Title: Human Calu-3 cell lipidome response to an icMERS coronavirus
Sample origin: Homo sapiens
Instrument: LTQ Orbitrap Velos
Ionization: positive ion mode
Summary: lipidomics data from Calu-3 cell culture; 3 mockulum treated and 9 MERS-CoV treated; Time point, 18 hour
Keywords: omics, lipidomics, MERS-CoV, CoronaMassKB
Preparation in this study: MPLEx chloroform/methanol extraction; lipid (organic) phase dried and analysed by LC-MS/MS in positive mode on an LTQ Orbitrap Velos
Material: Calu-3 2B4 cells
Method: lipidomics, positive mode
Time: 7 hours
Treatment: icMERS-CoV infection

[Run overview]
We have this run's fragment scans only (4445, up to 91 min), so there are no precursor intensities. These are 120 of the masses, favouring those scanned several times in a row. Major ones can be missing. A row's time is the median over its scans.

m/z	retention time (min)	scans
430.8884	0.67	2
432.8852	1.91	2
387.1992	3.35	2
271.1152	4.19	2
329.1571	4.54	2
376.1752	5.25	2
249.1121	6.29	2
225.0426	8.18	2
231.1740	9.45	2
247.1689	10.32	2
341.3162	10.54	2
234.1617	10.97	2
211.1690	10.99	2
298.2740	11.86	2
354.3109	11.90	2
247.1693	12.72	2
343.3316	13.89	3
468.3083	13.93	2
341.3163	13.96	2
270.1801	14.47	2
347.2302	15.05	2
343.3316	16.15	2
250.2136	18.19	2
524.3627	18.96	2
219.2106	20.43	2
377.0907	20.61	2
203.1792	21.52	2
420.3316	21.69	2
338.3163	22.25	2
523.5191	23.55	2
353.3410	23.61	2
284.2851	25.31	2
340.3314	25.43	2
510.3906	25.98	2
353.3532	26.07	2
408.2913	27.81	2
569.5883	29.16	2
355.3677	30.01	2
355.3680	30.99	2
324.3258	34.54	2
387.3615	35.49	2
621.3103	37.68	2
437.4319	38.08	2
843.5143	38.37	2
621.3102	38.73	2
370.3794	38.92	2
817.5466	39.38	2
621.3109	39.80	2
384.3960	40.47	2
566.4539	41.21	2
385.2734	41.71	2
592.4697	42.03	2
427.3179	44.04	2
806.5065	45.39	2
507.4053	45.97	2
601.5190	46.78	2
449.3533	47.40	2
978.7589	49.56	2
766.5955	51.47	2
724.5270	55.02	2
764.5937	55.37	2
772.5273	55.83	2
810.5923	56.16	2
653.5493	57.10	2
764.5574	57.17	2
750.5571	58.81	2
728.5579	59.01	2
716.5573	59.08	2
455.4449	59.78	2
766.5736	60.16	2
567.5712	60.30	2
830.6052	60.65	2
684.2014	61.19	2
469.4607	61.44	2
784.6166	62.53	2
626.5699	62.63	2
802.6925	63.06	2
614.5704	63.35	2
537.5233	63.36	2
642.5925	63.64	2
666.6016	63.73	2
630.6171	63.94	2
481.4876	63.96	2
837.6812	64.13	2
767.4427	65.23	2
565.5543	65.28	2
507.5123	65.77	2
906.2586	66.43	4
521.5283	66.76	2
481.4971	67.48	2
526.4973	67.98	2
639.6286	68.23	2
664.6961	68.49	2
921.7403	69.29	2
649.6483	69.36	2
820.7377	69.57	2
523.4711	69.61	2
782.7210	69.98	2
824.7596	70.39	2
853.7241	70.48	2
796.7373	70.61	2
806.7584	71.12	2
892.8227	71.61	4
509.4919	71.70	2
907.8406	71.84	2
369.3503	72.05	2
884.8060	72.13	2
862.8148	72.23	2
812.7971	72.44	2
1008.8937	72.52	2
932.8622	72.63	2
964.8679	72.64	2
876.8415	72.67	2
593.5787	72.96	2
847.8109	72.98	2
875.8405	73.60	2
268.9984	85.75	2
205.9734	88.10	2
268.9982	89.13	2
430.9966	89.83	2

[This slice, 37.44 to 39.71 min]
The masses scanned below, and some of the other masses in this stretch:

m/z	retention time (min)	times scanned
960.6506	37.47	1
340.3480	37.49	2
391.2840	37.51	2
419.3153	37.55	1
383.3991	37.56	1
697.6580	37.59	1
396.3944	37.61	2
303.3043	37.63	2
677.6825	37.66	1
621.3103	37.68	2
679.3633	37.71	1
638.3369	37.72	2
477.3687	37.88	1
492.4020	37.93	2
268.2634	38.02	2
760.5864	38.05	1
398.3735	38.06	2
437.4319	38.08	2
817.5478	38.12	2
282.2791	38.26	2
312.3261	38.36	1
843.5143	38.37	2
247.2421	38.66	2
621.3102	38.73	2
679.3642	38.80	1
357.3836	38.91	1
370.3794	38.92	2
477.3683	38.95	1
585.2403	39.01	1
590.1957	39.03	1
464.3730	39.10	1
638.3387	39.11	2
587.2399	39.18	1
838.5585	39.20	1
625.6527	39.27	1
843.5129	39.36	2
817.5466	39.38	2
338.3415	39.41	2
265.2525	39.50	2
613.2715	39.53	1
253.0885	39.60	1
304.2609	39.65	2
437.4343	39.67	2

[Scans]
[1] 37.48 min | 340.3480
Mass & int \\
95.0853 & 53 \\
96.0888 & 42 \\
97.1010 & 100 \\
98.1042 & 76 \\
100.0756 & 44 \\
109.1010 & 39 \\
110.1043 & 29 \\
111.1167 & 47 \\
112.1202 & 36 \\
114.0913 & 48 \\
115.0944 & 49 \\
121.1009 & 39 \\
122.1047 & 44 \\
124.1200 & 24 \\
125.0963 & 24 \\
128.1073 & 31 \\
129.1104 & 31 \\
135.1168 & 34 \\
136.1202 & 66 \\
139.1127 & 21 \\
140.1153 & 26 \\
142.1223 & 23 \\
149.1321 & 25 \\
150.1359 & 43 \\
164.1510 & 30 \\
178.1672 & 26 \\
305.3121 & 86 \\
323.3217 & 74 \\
Losses from the precursor: NH3 to 323.3217, H2O + NH3 to 305.3121. By mass alone: 135.1168 C10H15+, 128.1073 C7H14NO+, 125.0963 C8H13O+, 121.1009 C9H13+, 114.0913 C6H12NO+, 111.1167 C8H15+, 109.1010 C8H13+, 100.0756 C5H10NO+, 97.1010 C7H13+, 95.0853 C7H11+.

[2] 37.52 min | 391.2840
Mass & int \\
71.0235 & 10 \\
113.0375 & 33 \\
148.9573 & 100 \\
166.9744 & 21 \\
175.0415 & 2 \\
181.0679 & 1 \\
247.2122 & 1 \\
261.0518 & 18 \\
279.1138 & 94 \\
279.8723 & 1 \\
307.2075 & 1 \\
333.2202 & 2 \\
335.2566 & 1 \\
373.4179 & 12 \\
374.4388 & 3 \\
Tentative composition C24H39O4+. A better scan would help confirm this. Some main peaks are unassigned, so the spectrum may be mixed.

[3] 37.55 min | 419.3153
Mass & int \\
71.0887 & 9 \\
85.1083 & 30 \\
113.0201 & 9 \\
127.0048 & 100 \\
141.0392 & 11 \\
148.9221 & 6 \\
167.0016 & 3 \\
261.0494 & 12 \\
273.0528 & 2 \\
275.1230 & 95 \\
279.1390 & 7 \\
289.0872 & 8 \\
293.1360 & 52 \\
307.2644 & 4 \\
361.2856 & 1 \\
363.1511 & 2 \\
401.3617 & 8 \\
Composition C26H43O4+; not identified further. A better scan would help confirm this. Some main peaks are unassigned, so the spectrum may be mixed.

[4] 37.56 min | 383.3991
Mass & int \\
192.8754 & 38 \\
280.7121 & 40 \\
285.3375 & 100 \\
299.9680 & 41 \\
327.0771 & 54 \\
Tentative composition C24H51N2O+. A better scan would help confirm this.

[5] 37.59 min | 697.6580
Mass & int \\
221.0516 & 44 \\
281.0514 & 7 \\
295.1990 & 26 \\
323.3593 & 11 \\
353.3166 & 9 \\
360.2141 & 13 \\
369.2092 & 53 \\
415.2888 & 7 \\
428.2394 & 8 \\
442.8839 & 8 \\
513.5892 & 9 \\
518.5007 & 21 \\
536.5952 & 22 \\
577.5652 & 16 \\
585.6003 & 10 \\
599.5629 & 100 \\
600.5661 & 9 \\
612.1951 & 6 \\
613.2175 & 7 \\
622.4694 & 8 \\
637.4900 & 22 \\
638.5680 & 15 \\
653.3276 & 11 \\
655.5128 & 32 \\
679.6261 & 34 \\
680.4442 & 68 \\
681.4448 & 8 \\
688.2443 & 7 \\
Tentative composition C44H86N2NaO2+. Another ion of the same compound would help confirm this.

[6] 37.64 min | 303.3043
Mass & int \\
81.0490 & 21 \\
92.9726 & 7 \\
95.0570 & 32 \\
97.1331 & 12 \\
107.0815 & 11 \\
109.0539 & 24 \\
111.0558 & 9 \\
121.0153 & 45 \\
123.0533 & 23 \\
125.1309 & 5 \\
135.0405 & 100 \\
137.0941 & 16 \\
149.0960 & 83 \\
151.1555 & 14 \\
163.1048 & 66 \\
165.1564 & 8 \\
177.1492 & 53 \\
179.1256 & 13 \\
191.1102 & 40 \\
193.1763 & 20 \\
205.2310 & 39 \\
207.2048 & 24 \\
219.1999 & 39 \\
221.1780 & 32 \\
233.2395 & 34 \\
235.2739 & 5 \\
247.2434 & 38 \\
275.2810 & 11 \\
Composition C22H39+; not identified further. A better scan would help confirm this. Some main peaks are unassigned, so the spectrum may be mixed.

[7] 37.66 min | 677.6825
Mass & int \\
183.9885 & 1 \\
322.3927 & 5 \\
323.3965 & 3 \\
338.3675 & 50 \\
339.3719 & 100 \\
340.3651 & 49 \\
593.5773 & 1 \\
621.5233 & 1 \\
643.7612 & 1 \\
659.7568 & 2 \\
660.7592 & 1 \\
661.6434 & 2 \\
Tentative composition C44H87N2O2+. What was isolated is the M+2 isotope of that ion.

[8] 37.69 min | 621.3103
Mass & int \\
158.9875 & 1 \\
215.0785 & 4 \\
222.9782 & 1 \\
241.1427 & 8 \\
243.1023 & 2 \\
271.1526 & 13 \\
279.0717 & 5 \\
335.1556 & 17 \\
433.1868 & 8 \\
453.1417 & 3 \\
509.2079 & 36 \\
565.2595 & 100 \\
Composition C33H51O7P2+; not identified further. A better scan would help confirm this.

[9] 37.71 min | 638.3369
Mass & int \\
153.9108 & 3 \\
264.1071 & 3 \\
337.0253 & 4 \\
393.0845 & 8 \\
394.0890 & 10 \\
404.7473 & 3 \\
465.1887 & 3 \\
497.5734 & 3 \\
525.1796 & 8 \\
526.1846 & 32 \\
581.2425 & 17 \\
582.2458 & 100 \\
Tentative composition C33H54NO7P2+. Another ion of the same compound would help confirm this. Some main peaks are unassigned, so the spectrum may be mixed.

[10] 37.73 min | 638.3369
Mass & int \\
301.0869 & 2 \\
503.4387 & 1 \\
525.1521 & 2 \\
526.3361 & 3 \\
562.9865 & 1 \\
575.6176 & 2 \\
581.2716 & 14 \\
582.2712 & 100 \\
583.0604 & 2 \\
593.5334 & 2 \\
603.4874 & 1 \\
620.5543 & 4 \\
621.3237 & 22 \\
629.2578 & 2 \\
Tentative composition C33H54NO7P2+. Another ion of the same compound would help confirm this.

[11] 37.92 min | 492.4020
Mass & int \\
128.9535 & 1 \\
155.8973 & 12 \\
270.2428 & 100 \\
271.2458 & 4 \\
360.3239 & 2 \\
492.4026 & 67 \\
Ion C28H55NNaO4+, likely [M+Na]+ of C28H55NO4; structure open. Another ion of the same compound would help confirm this.
Peaks: 270.2428 C16H32NO2+; 492.4026 C28H55NNaO4+ precursor

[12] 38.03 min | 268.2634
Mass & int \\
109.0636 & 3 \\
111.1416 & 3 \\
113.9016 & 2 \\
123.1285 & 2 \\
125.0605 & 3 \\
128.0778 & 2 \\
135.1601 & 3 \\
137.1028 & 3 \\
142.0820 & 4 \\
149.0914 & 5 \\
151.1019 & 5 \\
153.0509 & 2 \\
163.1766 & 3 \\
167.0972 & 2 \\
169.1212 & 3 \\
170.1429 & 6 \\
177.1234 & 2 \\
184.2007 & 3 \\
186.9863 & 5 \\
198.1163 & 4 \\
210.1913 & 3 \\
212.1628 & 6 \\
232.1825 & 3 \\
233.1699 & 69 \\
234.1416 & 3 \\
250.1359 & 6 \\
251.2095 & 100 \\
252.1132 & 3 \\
Composition C17H34NO+; not identified further. A better scan would help confirm this. Some main peaks are unassigned, so the spectrum may be mixed.

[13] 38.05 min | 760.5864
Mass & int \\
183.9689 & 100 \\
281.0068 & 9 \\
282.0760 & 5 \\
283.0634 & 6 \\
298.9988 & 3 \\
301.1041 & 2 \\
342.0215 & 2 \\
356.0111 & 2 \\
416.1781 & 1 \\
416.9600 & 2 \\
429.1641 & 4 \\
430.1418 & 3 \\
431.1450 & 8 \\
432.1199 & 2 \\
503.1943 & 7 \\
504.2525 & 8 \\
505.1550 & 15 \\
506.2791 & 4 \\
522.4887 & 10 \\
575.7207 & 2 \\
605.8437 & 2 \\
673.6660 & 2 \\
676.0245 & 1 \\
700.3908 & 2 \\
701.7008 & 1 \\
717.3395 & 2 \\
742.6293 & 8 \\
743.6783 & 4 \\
Tentative composition C42H83NO8P+. A better scan would help confirm this. Some main peaks are unassigned, so the spectrum may be mixed.

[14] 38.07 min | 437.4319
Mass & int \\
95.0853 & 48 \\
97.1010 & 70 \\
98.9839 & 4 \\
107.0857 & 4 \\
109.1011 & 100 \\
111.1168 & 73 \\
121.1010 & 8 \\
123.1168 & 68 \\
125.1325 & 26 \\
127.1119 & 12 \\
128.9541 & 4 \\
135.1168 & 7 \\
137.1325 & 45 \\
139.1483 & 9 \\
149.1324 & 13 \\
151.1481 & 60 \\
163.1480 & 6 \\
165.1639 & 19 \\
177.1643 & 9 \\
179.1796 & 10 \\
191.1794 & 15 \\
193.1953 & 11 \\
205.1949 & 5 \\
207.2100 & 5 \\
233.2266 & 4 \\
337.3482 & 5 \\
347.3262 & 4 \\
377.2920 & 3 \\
Ion C29H57O2+, likely [M+H]+ of C29H56O2; structure open.
Peaks: 95.0853 C7H11+; 97.1010 C7H13+; 107.0857 C8H11+; 109.1011 C8H13+; 111.1168 C8H15+; 121.1010 C9H13+; 123.1168 C9H15+; 125.1325 C9H17+; 127.1119 C8H15O+; 135.1168 C10H15+; 137.1325 C10H17+; 139.1483 C10H19+; 149.1324 C11H17+; 151.1481 C11H19+; 163.1480 C12H19+; 165.1639 C12H21+; 177.1643 C13H21+; 179.1796 C13H23+; 191.1794 C14H23+; 193.1953 C14H25+; 205.1949 C15H25+; 207.2100 C15H27+; 233.2266 C17H29+

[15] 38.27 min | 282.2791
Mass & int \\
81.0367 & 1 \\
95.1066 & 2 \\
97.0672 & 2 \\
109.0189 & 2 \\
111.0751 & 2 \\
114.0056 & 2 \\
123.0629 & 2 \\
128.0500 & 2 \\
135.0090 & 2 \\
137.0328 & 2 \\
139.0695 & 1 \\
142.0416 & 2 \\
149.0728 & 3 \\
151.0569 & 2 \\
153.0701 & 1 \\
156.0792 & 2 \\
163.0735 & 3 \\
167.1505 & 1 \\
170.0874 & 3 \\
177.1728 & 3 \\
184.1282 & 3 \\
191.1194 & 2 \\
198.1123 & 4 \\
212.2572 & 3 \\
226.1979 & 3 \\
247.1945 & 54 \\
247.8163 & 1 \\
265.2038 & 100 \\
Composition C18H36NO+; not identified further. A better scan would help confirm this. Some main peaks are unassigned, so the spectrum may be mixed.

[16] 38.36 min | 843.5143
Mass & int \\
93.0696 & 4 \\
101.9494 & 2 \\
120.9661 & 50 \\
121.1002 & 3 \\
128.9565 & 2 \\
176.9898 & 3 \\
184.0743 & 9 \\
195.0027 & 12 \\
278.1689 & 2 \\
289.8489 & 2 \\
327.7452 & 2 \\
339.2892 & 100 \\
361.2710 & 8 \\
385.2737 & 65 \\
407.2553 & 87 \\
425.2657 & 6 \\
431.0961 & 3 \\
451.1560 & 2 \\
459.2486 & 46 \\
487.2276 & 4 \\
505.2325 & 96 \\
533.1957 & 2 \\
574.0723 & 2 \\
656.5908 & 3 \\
Tentative composition C46H77NaO10P+.
Peaks: 93.0696 C7H9+; 195.0027 C3H9NaO6P+; 339.2892 C21H39O3+; 361.2710 C21H38NaO3+; 385.2737 C25H37O3+

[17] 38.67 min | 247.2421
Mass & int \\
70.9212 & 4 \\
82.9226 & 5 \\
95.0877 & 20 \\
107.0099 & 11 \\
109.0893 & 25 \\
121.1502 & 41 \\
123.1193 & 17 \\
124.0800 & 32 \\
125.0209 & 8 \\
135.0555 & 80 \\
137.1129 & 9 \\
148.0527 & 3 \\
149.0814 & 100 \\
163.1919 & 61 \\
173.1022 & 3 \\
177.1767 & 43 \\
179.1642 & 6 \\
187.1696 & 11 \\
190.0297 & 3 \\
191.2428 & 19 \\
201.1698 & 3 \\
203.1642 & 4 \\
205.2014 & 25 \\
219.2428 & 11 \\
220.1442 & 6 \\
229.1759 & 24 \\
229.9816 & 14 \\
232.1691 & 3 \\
Composition C18H31+; not identified further. A better scan would help confirm this. Some main peaks are unassigned, so the spectrum may be mixed.

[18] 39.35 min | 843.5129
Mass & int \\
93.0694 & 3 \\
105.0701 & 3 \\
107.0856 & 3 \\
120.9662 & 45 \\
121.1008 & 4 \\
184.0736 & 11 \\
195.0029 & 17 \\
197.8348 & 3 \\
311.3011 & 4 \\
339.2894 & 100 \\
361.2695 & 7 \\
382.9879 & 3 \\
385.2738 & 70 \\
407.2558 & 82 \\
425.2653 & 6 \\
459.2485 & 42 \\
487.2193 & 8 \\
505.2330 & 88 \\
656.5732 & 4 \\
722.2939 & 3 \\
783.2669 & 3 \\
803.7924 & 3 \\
Tentative composition C46H77NaO10P+.
Peaks: 121.1008 C9H13+; 195.0029 C3H9NaO6P+; 339.2894 C21H39O3+; 361.2695 C21H38NaO3+; 385.2738 C25H37O3+

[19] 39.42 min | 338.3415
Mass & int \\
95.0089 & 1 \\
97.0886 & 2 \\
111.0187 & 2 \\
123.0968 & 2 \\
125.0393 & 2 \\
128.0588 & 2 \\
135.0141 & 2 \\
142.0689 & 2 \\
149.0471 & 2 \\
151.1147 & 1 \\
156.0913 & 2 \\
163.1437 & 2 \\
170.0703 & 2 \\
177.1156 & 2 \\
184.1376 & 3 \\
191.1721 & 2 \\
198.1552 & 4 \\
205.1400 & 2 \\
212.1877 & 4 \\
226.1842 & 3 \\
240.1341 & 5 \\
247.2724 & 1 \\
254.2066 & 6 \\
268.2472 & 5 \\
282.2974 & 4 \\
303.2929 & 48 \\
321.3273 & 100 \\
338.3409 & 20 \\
Composition C22H44NO+; not identified further. A better scan would help confirm this. Some main peaks are unassigned, so the spectrum may be mixed.

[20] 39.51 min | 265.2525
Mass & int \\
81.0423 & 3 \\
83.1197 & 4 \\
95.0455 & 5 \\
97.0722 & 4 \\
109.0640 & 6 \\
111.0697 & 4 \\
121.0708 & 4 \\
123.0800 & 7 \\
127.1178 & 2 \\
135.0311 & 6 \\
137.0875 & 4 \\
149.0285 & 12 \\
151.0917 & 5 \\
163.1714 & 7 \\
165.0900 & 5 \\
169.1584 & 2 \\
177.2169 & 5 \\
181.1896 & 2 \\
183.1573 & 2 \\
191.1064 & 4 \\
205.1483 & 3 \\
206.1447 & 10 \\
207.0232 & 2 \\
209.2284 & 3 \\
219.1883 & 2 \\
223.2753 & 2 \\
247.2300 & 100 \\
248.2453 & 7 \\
Composition C18H33O+; not identified further. A better scan would help confirm this. Some main peaks are unassigned, so the spectrum may be mixed.

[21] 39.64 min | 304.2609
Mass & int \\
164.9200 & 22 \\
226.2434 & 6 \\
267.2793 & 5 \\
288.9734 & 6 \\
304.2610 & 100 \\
Composition C18H35NNaO+; not identified further. Another ion of the same compound would help confirm this.

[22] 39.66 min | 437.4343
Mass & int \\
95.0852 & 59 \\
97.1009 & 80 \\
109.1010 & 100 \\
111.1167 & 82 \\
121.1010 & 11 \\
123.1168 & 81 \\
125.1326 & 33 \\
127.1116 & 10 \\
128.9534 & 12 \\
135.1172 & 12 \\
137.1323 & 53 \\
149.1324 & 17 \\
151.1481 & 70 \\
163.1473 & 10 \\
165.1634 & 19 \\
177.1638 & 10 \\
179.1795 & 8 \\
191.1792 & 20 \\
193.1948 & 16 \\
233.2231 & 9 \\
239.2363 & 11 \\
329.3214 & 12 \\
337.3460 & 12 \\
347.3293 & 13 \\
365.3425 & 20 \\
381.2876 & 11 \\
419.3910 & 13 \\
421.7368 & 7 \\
Ion C29H57O2+, likely [M+H]+ of C29H56O2; structure open.
Peaks: 95.0852 C7H11+; 97.1009 C7H13+; 109.1010 C8H13+; 111.1167 C8H15+; 121.1010 C9H13+; 123.1168 C9H15+; 125.1326 C9H17+; 127.1116 C8H15O+; 135.1172 C10H15+; 137.1323 C10H17+; 149.1324 C11H17+; 151.1481 C11H19+; 163.1473 C12H19+; 165.1634 C12H21+; 177.1638 C13H21+; 179.1795 C13H23+; 191.1792 C14H23+; 193.1948 C14H25+; 239.2363 C16H31O+; 337.3460 C23H45O+; 365.3425 C24H45O2+ (loss of C5H12)

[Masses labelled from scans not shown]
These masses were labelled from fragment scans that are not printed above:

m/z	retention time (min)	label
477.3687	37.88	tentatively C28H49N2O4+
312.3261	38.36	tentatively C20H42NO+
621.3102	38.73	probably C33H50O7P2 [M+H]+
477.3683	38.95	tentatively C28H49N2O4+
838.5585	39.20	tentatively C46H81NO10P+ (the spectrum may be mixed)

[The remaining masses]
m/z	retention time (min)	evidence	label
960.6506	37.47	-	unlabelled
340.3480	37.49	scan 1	unlabelled
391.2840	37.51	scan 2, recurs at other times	tentatively C24H39O4+ (the spectrum may be mixed) (perhaps background, or a peak's tail)
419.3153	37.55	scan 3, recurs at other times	probably C26H43O4+ (the spectrum may be mixed) (perhaps background, or a peak's tail)
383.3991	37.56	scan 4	tentatively C24H51N2O+
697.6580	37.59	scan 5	tentatively C44H86N2NaO2+
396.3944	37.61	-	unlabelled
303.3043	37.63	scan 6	probably C22H39+ (the spectrum may be mixed)
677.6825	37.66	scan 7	perhaps an isotope peak of C44H87N2O2+
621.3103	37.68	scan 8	probably C33H51O7P2+
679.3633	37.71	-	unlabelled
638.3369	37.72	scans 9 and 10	tentatively C33H54NO7P2+ (the spectrum may be mixed)
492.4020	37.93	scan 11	probably C28H55NO4 [M+Na]+
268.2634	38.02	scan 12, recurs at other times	probably C17H34NO+ (the spectrum may be mixed) (perhaps background, or a peak's tail)
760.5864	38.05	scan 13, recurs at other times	tentatively C42H83NO8P+ (the spectrum may be mixed) (perhaps background, or a peak's tail)
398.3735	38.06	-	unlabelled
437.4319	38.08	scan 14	probably C29H56O2 [M+H]+
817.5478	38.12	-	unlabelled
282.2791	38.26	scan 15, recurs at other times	probably C18H36NO+ (the spectrum may be mixed) (perhaps background, or a peak's tail)
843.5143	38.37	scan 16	tentatively C46H77NaO10P+
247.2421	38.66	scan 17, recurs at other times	probably C18H31+ (the spectrum may be mixed) (perhaps background, or a peak's tail)
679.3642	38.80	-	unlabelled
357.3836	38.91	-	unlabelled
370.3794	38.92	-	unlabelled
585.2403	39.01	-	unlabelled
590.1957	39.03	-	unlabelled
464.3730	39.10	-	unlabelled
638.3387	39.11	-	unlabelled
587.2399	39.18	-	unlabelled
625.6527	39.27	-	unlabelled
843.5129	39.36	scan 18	tentatively C46H77NaO10P+
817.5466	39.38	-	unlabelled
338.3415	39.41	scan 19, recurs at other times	probably C22H44NO+ (the spectrum may be mixed) (perhaps background, or a peak's tail)
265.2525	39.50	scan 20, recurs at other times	probably C18H33O+ (the spectrum may be mixed) (perhaps background, or a peak's tail)
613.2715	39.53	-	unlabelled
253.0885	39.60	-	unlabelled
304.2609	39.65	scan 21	probably C18H35NNaO+
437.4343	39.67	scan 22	probably C29H56O2 [M+H]+